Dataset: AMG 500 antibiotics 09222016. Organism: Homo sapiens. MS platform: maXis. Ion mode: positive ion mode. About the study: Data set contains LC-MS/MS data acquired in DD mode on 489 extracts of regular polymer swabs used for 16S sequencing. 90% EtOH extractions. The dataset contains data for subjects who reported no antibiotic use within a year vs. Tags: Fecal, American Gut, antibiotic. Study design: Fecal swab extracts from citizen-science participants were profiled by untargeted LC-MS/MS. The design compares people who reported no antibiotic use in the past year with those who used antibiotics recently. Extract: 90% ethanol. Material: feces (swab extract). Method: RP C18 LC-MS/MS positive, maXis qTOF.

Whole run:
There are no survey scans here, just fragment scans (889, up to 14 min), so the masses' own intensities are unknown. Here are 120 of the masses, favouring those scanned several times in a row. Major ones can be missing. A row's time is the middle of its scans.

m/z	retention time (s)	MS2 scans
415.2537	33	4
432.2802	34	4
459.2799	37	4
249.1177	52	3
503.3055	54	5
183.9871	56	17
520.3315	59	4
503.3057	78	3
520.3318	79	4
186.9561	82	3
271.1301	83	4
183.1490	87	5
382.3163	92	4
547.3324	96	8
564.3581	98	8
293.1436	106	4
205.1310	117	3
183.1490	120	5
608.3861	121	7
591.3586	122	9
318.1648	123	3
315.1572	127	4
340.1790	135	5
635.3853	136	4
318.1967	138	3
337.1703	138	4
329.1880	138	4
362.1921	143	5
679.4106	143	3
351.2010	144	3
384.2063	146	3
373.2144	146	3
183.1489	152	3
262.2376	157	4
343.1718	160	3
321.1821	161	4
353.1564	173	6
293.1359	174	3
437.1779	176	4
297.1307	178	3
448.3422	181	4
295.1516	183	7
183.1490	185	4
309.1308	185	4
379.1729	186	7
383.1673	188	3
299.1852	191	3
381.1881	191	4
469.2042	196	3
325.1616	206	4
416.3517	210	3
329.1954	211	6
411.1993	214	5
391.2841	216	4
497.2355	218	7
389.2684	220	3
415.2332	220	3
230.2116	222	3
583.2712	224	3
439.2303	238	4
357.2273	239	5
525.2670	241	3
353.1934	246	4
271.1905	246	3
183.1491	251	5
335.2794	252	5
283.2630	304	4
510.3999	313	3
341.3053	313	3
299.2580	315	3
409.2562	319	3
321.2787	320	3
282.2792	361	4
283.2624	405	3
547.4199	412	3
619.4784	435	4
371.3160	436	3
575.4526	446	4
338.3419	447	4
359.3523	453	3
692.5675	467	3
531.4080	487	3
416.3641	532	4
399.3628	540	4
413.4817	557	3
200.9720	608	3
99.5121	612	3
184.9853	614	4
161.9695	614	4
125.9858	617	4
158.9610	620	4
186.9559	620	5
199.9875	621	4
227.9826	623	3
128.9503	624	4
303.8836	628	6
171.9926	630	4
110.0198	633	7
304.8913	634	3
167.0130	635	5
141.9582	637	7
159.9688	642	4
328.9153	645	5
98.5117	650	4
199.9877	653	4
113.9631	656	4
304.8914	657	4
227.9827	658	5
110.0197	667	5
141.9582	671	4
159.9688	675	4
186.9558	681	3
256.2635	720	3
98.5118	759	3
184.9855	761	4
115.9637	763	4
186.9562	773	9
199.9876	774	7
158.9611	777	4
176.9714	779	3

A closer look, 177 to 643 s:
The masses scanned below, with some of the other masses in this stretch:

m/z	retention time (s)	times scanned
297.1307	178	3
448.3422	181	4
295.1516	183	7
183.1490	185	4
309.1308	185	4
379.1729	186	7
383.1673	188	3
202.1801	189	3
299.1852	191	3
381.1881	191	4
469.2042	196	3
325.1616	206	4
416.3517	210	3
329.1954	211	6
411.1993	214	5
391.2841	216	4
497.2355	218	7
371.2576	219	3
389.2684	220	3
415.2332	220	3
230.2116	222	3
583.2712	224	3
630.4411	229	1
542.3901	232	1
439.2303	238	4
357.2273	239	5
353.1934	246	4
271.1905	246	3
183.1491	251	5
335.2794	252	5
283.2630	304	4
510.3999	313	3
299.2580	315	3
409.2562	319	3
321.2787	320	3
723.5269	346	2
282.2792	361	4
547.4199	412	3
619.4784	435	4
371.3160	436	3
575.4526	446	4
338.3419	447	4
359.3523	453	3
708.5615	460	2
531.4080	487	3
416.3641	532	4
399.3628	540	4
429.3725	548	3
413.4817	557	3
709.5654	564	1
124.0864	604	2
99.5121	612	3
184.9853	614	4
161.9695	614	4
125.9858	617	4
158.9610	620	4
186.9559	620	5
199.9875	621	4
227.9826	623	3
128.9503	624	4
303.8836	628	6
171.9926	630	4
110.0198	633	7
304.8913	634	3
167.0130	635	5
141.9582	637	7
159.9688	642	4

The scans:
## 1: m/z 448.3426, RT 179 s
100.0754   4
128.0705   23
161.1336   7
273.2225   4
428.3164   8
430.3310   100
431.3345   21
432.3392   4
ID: Ion formula C27H46NO4+; adduct and structure open. Class: Steroids and steroid derivatives.
Peak assignments: 128.0705 = C6H10NO2+; 430.3310 = C27H44NO3+ (loss of H2O)

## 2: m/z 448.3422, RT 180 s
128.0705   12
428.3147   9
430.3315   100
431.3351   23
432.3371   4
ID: Ion formula C27H46NO4+; adduct and structure open. Class: Steroids and steroid derivatives.
Peak assignments: 128.0705 = C6H10NO2+; 430.3315 = C27H44NO3+ (loss of H2O)

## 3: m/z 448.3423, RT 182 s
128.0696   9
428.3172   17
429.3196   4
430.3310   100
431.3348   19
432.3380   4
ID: Ion formula C27H46NO4+; adduct and structure open. Class: Steroids and steroid derivatives.
Peak assignments: 128.0696 = C6H10NO2+; 430.3310 = C27H44NO3+ (loss of H2O)

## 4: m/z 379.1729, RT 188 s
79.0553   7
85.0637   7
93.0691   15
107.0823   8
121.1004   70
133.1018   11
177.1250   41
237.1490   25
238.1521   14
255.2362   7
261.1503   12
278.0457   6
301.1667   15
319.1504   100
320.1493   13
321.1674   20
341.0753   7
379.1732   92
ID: Ion C18H28NaO7+, likely [M+Na]+ of C18H28O7; structure open. Class: Carboxylic acids and derivatives.
Peak assignments: 85.0637 = C5H9O+; 93.0691 = C7H9+; 121.1004 = C9H13+; 133.1018 = C10H13+; 177.1250 = C10H18NaO+; 237.1490 = C14H21O3+; 319.1504 = C16H24NaO5+ (loss of C2H4O2); 379.1732 = C18H28NaO7+ precursor

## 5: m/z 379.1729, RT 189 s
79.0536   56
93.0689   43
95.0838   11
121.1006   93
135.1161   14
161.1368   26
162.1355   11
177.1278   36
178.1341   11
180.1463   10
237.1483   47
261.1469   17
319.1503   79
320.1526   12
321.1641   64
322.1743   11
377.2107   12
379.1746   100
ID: Ion C18H28NaO7+, likely [M+Na]+ of C18H28O7; structure open. Class: Carboxylic acids and derivatives.
Peak assignments: 79.0536 = C6H7+; 93.0689 = C7H9+; 121.1006 = C9H13+; 135.1161 = C10H15+; 177.1278 = C12H17O+; 237.1483 = C14H21O3+; 319.1503 = C16H24NaO5+ (loss of C2H4O2); 379.1746 = C18H28NaO7+ precursor

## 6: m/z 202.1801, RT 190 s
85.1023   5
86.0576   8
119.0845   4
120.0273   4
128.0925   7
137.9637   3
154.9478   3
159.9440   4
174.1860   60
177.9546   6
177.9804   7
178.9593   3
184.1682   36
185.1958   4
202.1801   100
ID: Ion formula C11H24NO2+; adduct and structure open.
Structure candidates for C11H23NO2 [M+H]+, most likely first: 3-hydroxy-N-methyldecanamide, CCCCCCCC(O)CC(=O)NC 0.09; 11-aminoundecanoicacid, NCCCCCCCCCCC(=O)O 0.09; CCCCCC(O)CC(=O)NCCC (in silico) 0.05; none of these 0.77
Peak assignments: 174.1860 = C10H24NO+ (loss of CO); 202.1801 = C11H24NO2+ precursor

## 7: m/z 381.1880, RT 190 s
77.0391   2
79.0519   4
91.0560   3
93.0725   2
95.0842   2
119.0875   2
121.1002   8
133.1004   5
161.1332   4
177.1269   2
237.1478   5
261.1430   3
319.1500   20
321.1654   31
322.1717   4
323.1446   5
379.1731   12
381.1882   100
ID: Ion C18H30NaO7+, likely [M+Na]+ of C18H30O7; structure open.
Structure candidates for C18H30O7 [M+Na]+, most likely first: 2-[6-(2,4-diacetyloxybutyl)-3-methyloxan-2-yl]ethyl acetate, CC(=O)OCCC(CC1CCC(C)C(CCOC(C)=O)O1)OC(C)=O 0.15; none of these 0.85
Peak assignments: 77.0391 = C6H5+; 121.1002 = C9H13+; 133.1004 = C10H13+; 161.1332 = C12H17+; 177.1269 = C12H17O+; 237.1478 = C14H21O3+; 319.1500 = C16H24NaO5+ (loss of C2H6O2); 321.1654 = C16H26NaO5+ (loss of C2H4O2); 323.1446 = C15H24NaO6+ (loss of C3H6O); 381.1882 = C18H30NaO7+ precursor

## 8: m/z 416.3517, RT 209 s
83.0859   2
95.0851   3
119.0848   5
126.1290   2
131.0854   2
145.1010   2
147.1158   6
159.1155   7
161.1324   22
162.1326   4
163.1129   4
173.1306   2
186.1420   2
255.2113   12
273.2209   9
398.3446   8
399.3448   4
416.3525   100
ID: Ion formula C27H46NO2+; adduct and structure open.
Peak assignments: 83.0859 = C6H11+; 95.0851 = C7H11+; 119.0848 = C9H11+; 131.0854 = C10H11+; 145.1010 = C11H13+; 147.1158 = C11H15+; 161.1324 = C12H17+; 255.2113 = C19H27+; 273.2209 = C19H29O+; 416.3525 = C27H46NO2+ precursor

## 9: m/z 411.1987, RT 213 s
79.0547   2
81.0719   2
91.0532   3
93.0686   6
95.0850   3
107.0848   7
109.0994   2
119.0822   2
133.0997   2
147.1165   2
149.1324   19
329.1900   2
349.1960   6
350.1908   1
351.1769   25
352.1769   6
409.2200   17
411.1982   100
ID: Ion C19H32NaO8+, likely [M+Na]+ of C19H32O8; structure open. Class: Carboxylic acids and derivatives.
Peak assignments: 79.0547 = C6H7+; 91.0532 = C7H7+; 95.0850 = C7H11+; 107.0848 = C8H11+; 147.1165 = C11H15+; 149.1324 = C11H17+; 349.1960 = C18H30NaO5+ (loss of CH2O3); 351.1769 = C17H28NaO6+ (loss of C2H4O2); 411.1982 = C19H32NaO8+ precursor

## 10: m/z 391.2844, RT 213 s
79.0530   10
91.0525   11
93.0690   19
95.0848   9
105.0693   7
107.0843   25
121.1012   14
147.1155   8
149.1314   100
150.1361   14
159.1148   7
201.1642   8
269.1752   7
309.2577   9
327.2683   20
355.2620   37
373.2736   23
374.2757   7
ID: Ion C24H39O4+, likely [M+H]+ of C24H38O4; structure open. Class: Steroids and steroid derivatives.
Structure candidates for C24H38O4 [M+H]+, most likely first: 12-Ketolithocholic acid, CC(CCC(=O)O)C1CCC2C3CCC4CC(O)CCC4(C)C3CC(=O)C12C 0.20; 3beta-Hydroxy-11-oxo-5beta-cholan-24-oic Acid, CC(CCC(=O)O)C1CCC2C3CCC4CC(O)CCC4(C)C3C(=O)CC12C 0.06; 3a,7k-chenodeoxy-cholic-acid, CC(CCC(=O)O)C1CCC2C3C(=O)CC4CC(O)CCC4(C)C3CCC12C 0.06; 7beta-Hydroxy-12-oxo-5beta-cholan-24-oic Acid, CC(CCC(=O)O)C1CCC2C3C(O)CC4CCCCC4(C)C3CC(=O)C12C 0.03; none of these 0.65
Peak assignments: 93.0690 = C7H9+; 95.0848 = C7H11+; 105.0693 = C8H9+; 121.1012 = C9H13+; 149.1314 = C11H17+; 201.1642 = C15H21+; 269.1752 = C15H25O4+; 309.2577 = C23H33+; 327.2683 = C23H35O+ (loss of CH2O2 + H2O); 355.2620 = C24H35O2+ (loss of 2 H2O); 373.2736 = C24H37O3+ (loss of H2O)

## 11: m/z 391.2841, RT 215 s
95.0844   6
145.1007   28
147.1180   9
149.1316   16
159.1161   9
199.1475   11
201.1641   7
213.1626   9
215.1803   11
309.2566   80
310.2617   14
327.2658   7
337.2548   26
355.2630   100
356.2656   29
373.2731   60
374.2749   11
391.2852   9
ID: Level 2: 12-Ketolithocholic acid | C24H38O4 | [M+H]+ | C12CCC3C(CC(=O)C4(C)C(C(C)CCC(=O)O)CCC34)C1(C)CCC(O)C2 Regioisomers cannot be ruled out by MS2. Class: Lipids and lipid-like molecules / Steroids and steroid derivatives.
Peak assignments: 145.1007 = C11H13+; 149.1316 = C11H17+; 159.1161 = C12H15+; 199.1475 = C15H19+; 201.1641 = C15H21+; 213.1626 = C16H21+; 215.1803 = C16H23+; 309.2566 = C23H33+; 355.2630 = C24H35O2+ (loss of 2 H2O); 373.2731 = C24H37O3+ (loss of H2O); 391.2852 = C24H39O4+ precursor

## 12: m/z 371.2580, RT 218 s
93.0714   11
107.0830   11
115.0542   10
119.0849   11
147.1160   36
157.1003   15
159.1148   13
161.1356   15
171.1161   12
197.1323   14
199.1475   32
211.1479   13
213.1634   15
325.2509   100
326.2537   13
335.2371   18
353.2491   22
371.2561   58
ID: Ion formula C24H35O3+; adduct and structure open. Class: Steroids and steroid derivatives.
Peak assignments: 115.0542 = C9H7+; 119.0849 = C9H11+; 147.1160 = C11H15+; 157.1003 = C12H13+; 171.1161 = C13H15+; 197.1323 = C15H17+; 199.1475 = C15H19+; 211.1479 = C16H19+; 213.1634 = C16H21+; 325.2509 = C23H33O+ (loss of CH2O2); 335.2371 = C24H31O+ (loss of 2 H2O); 353.2491 = C24H33O2+ (loss of H2O); 371.2561 = C24H35O3+ precursor

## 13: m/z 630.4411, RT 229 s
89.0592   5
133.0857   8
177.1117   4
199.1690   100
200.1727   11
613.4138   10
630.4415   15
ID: Likely CCCCCCCCCC(=O)OCCOCCOCCOCCOCCOCCOCCOCCOCCOCCO (C30H60O12, [M+NH4]+). Class: Fatty Acyls.
Structure candidates for C30H60O12 [M+NH4]+, most likely first: CCCCCCCCCC(=O)OCCOCCOCCOCCOCCOCCOCCOCCOCCOCCO 0.75; none of these 0.25
Peak assignments: 89.0592 = C4H9O2+; 133.0857 = C6H13O3+; 177.1117 = C8H17O4+; 199.1690 = C12H23O2+; 613.4138 = C30H61O12+ (loss of NH3); 630.4415 = C30H64NO12+ precursor

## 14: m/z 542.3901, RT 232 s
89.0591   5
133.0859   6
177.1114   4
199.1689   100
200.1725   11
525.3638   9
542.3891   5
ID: Likely CCCCCCCCCC(=O)OCCOCCOCCOCCOCCOCCOCCOCCO (C26H52O10, [M+NH4]+). Class: Fatty Acyls.
Structure candidates for C26H52O10 [M+NH4]+, most likely first: CCCCCCCCCC(=O)OCCOCCOCCOCCOCCOCCOCCOCCO 0.71; none of these 0.29
Peak assignments: 89.0591 = C4H9O2+; 133.0859 = C6H13O3+; 199.1689 = C12H23O2+; 525.3638 = C26H53O10+ (loss of NH3); 542.3891 = C26H56NO10+ precursor

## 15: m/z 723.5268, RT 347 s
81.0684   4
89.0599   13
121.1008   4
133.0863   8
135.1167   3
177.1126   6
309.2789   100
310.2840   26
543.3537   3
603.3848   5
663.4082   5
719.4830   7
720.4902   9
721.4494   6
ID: Ion C38H75O12+, likely [M+H]+ of C38H74O12; structure open. A better scan would help confirm this.
Structure candidates for C38H74O12 [M+H]+, most likely first: CCCCCCCCC=CCCCCCCCC(=O)OCCOCCOCCOCCOCCOCCOCCOCCOCCOCCO (in silico) 0.17; none of these 0.83
Peak assignments: 89.0599 = C4H9O2+; 133.0863 = C6H13O3+; 177.1126 = C8H17O4+; 309.2789 = C20H37O2+

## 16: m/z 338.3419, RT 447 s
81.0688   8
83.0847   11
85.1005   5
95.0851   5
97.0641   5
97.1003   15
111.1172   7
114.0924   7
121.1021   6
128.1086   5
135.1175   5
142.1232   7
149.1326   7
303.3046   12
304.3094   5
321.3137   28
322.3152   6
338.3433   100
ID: Ion C22H44NO+, likely [M+H]+ of C22H43NO; structure open. Class: Fatty Acyls.
Peak assignments: 81.0688 = C6H9+; 83.0847 = C6H11+; 85.1005 = C6H13+; 95.0851 = C7H11+; 97.0641 = C6H9O+; 97.1003 = C7H13+; 111.1172 = C8H15+; 121.1021 = C9H13+; 135.1175 = C10H15+; 142.1232 = C8H16NO+; 149.1326 = C11H17+; 303.3046 = C22H39+ (loss of H2O + NH3); 321.3137 = C22H41O+ (loss of NH3); 338.3433 = C22H44NO+ precursor

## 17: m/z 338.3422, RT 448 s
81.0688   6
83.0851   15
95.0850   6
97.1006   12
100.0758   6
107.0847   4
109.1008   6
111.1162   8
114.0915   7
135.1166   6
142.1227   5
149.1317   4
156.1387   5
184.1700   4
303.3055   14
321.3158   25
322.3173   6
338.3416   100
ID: Lipid FA 22:1 amide (C22H43NO, [M+H]+), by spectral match.
Peak assignments: 81.0688 = C6H9+; 83.0851 = C6H11+; 95.0850 = C7H11+; 97.1006 = C7H13+; 100.0758 = C5H10NO+; 107.0847 = C8H11+; 109.1008 = C8H13+; 111.1162 = C8H15+; 114.0915 = C6H12NO+; 135.1166 = C10H15+; 142.1227 = C8H16NO+; 149.1317 = C11H17+; 156.1387 = C9H18NO+; 184.1700 = C11H22NO+; 303.3055 = C22H39+ (loss of H2O + NH3); 321.3158 = C22H41O+ (loss of NH3); 338.3416 = C22H44NO+ precursor

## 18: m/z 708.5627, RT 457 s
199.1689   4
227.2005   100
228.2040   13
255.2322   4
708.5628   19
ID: Ion C38H78NO10+, likely [M+NH4]+ of C38H74O10; structure open. Class: Glycerolipids.
Structure candidates for C38H74O10 [M+NH4]+, most likely first: CCCCCCCCCCCC(=O)OCCOCCOCCOCCOCCOCCOCCOC(=O)CCCCCCCCCCC 0.48; none of these 0.52
Peak assignments: 227.2005 = C14H27O2+; 255.2322 = C16H31O2+; 708.5628 = C38H78NO10+ precursor

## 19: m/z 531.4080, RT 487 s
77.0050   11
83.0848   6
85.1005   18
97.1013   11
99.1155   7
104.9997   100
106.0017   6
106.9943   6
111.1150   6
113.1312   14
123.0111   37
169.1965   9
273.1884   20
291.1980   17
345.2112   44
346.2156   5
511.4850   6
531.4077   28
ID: C30H58O5S, [M+H]+, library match (level 2). SMILES O(CCCCCCC(O)CCCCC)C(=O)CCSCCC(=O)OCCCCCCCCCCCC Branching and double-bond position are not determined by this spectrum. Class: Carboxylic acids and derivatives.
Peak assignments: 77.0050 = C2H5OS+; 83.0848 = C6H11+; 85.1005 = C6H13+; 97.1013 = C7H13+; 104.9997 = C3H5O2S+; 123.0111 = C3H7O3S+; 273.1884 = C15H29O2S+; 291.1980 = C15H31O3S+; 345.2112 = C18H33O4S+; 531.4077 = C30H59O5S+ precursor

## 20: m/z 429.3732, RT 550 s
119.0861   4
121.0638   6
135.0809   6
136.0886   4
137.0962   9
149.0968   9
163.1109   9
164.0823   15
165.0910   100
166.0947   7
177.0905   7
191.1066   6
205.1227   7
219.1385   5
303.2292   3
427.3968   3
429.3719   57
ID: Ion formula C29H49O2+; adduct and structure open. Class: Prenol lipids.
Peak assignments: 121.0638 = C8H9O+; 135.0809 = C9H11O+; 137.0962 = C9H13O+; 149.0968 = C10H13O+; 163.1109 = C11H15O+; 164.0823 = C10H12O2+•; 165.0910 = C10H13O2+; 177.0905 = C11H13O2+; 191.1066 = C12H15O2+; 205.1227 = C13H17O2+; 219.1385 = C14H19O2+; 429.3719 = C29H49O2+ precursor

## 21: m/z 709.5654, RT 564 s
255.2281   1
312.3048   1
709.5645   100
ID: Ion formula probably C42H77O8+. A better scan would help confirm this.

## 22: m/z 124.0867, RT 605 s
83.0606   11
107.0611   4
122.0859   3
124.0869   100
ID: Ion formula C6H10N3+; adduct and structure open.
Peak assignments: 83.0606 = C4H7N2+ (loss of C2H3N); 107.0611 = C6H7N2+ (loss of NH3); 124.0869 = C6H10N3+ precursor

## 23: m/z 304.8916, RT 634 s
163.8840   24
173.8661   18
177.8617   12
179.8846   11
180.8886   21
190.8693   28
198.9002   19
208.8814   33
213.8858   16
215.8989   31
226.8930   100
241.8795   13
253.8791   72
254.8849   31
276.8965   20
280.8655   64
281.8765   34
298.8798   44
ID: Reads as inorganic or metal-containing ion.

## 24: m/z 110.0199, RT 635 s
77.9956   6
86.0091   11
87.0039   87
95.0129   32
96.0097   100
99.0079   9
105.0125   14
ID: Reads as inorganic or metal-containing ion. A better scan would help confirm this.

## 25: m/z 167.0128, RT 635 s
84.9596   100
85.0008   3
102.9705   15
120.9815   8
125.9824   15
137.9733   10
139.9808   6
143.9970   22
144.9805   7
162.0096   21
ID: Reads as inorganic or metal-containing ion.

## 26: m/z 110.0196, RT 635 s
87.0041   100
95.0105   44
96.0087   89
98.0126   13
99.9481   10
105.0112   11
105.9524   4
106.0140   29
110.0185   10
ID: Reads as inorganic or metal-containing ion. A better scan would help confirm this.

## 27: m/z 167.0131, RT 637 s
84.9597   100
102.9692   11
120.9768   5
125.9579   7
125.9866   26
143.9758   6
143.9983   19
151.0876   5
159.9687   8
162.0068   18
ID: Reads as inorganic or metal-containing ion.

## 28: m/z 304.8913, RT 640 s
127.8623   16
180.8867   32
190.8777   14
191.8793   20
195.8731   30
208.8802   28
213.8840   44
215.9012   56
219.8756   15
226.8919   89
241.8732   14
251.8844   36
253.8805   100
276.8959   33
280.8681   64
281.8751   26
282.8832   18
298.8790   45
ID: Reads as inorganic or metal-containing ion.

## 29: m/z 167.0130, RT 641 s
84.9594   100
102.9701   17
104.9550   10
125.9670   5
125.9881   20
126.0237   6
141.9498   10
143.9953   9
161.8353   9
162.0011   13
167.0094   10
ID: Reads as inorganic or metal-containing ion.

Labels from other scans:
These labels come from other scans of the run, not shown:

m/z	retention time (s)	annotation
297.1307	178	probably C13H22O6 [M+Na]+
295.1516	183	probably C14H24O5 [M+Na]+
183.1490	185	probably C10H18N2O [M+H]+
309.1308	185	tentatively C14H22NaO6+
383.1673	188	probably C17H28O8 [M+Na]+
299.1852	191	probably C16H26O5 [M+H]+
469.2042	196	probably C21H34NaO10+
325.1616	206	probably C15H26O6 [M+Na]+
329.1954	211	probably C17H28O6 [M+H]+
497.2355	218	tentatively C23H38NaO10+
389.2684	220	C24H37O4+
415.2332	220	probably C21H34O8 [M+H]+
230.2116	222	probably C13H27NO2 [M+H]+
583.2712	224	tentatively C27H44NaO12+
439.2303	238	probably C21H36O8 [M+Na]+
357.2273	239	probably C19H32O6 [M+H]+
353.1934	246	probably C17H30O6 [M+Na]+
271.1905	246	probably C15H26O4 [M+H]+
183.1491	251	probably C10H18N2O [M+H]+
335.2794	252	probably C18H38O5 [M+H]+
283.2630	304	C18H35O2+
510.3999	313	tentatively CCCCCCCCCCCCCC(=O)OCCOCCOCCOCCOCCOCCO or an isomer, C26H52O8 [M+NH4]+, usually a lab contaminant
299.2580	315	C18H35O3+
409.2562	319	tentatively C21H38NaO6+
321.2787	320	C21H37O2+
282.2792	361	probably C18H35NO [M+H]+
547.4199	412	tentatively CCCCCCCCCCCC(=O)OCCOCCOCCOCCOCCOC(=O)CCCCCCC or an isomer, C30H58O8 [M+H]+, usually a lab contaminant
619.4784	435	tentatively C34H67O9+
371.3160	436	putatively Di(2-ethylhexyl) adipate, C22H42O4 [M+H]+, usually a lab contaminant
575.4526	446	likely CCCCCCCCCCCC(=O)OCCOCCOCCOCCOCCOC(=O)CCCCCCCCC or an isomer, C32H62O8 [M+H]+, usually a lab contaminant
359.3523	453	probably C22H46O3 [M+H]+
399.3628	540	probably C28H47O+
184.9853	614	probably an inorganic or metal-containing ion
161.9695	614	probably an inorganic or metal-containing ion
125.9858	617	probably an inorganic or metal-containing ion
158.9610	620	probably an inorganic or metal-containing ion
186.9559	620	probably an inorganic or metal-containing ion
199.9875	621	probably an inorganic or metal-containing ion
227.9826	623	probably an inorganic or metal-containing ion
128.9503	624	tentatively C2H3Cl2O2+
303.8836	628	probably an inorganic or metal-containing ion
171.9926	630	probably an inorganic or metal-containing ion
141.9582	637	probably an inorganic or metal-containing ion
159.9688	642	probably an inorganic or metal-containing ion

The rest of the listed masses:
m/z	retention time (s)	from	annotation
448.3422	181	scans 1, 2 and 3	C27H46NO4+
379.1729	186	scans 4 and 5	probably C18H28O7 [M+Na]+
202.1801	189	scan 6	C11H24NO2+
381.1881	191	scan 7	probably C18H30O7 [M+Na]+
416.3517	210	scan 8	C27H46NO2+
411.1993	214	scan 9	probably C19H32O8 [M+Na]+
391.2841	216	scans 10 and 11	putatively 12-Ketolithocholic acid, C24H38O4 [M+H]+
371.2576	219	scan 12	C24H35O3+
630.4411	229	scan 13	likely CCCCCCCCCC(=O)OCCOCCOCCOCCOCCOCCOCCOCCOCCOCCO, C30H60O12 [M+NH4]+, usually a lab contaminant
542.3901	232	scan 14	likely CCCCCCCCCC(=O)OCCOCCOCCOCCOCCOCCOCCOCCO, C26H52O10 [M+NH4]+, usually a lab contaminant
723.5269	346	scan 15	probably C38H74O12 [M+H]+
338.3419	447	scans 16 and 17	putatively FA 22:1 amide, C22H43NO [M+H]+, usually a lab contaminant
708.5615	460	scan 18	probably C38H74O10 [M+NH4]+
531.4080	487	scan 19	putatively CCCCCCCCCCCCOC(=O)CCSCCC(=O)OCCCCCCC(O)CCCCC or an isomer, C30H58O5S [M+H]+, usually a lab contaminant
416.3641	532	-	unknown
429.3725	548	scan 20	C29H49O2+
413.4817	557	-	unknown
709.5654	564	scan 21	tentatively C42H77O8+
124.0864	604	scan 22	C6H10N3+
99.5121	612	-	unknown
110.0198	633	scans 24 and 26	probably an inorganic or metal-containing ion
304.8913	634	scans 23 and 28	probably an inorganic or metal-containing ion
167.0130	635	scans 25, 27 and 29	probably an inorganic or metal-containing ion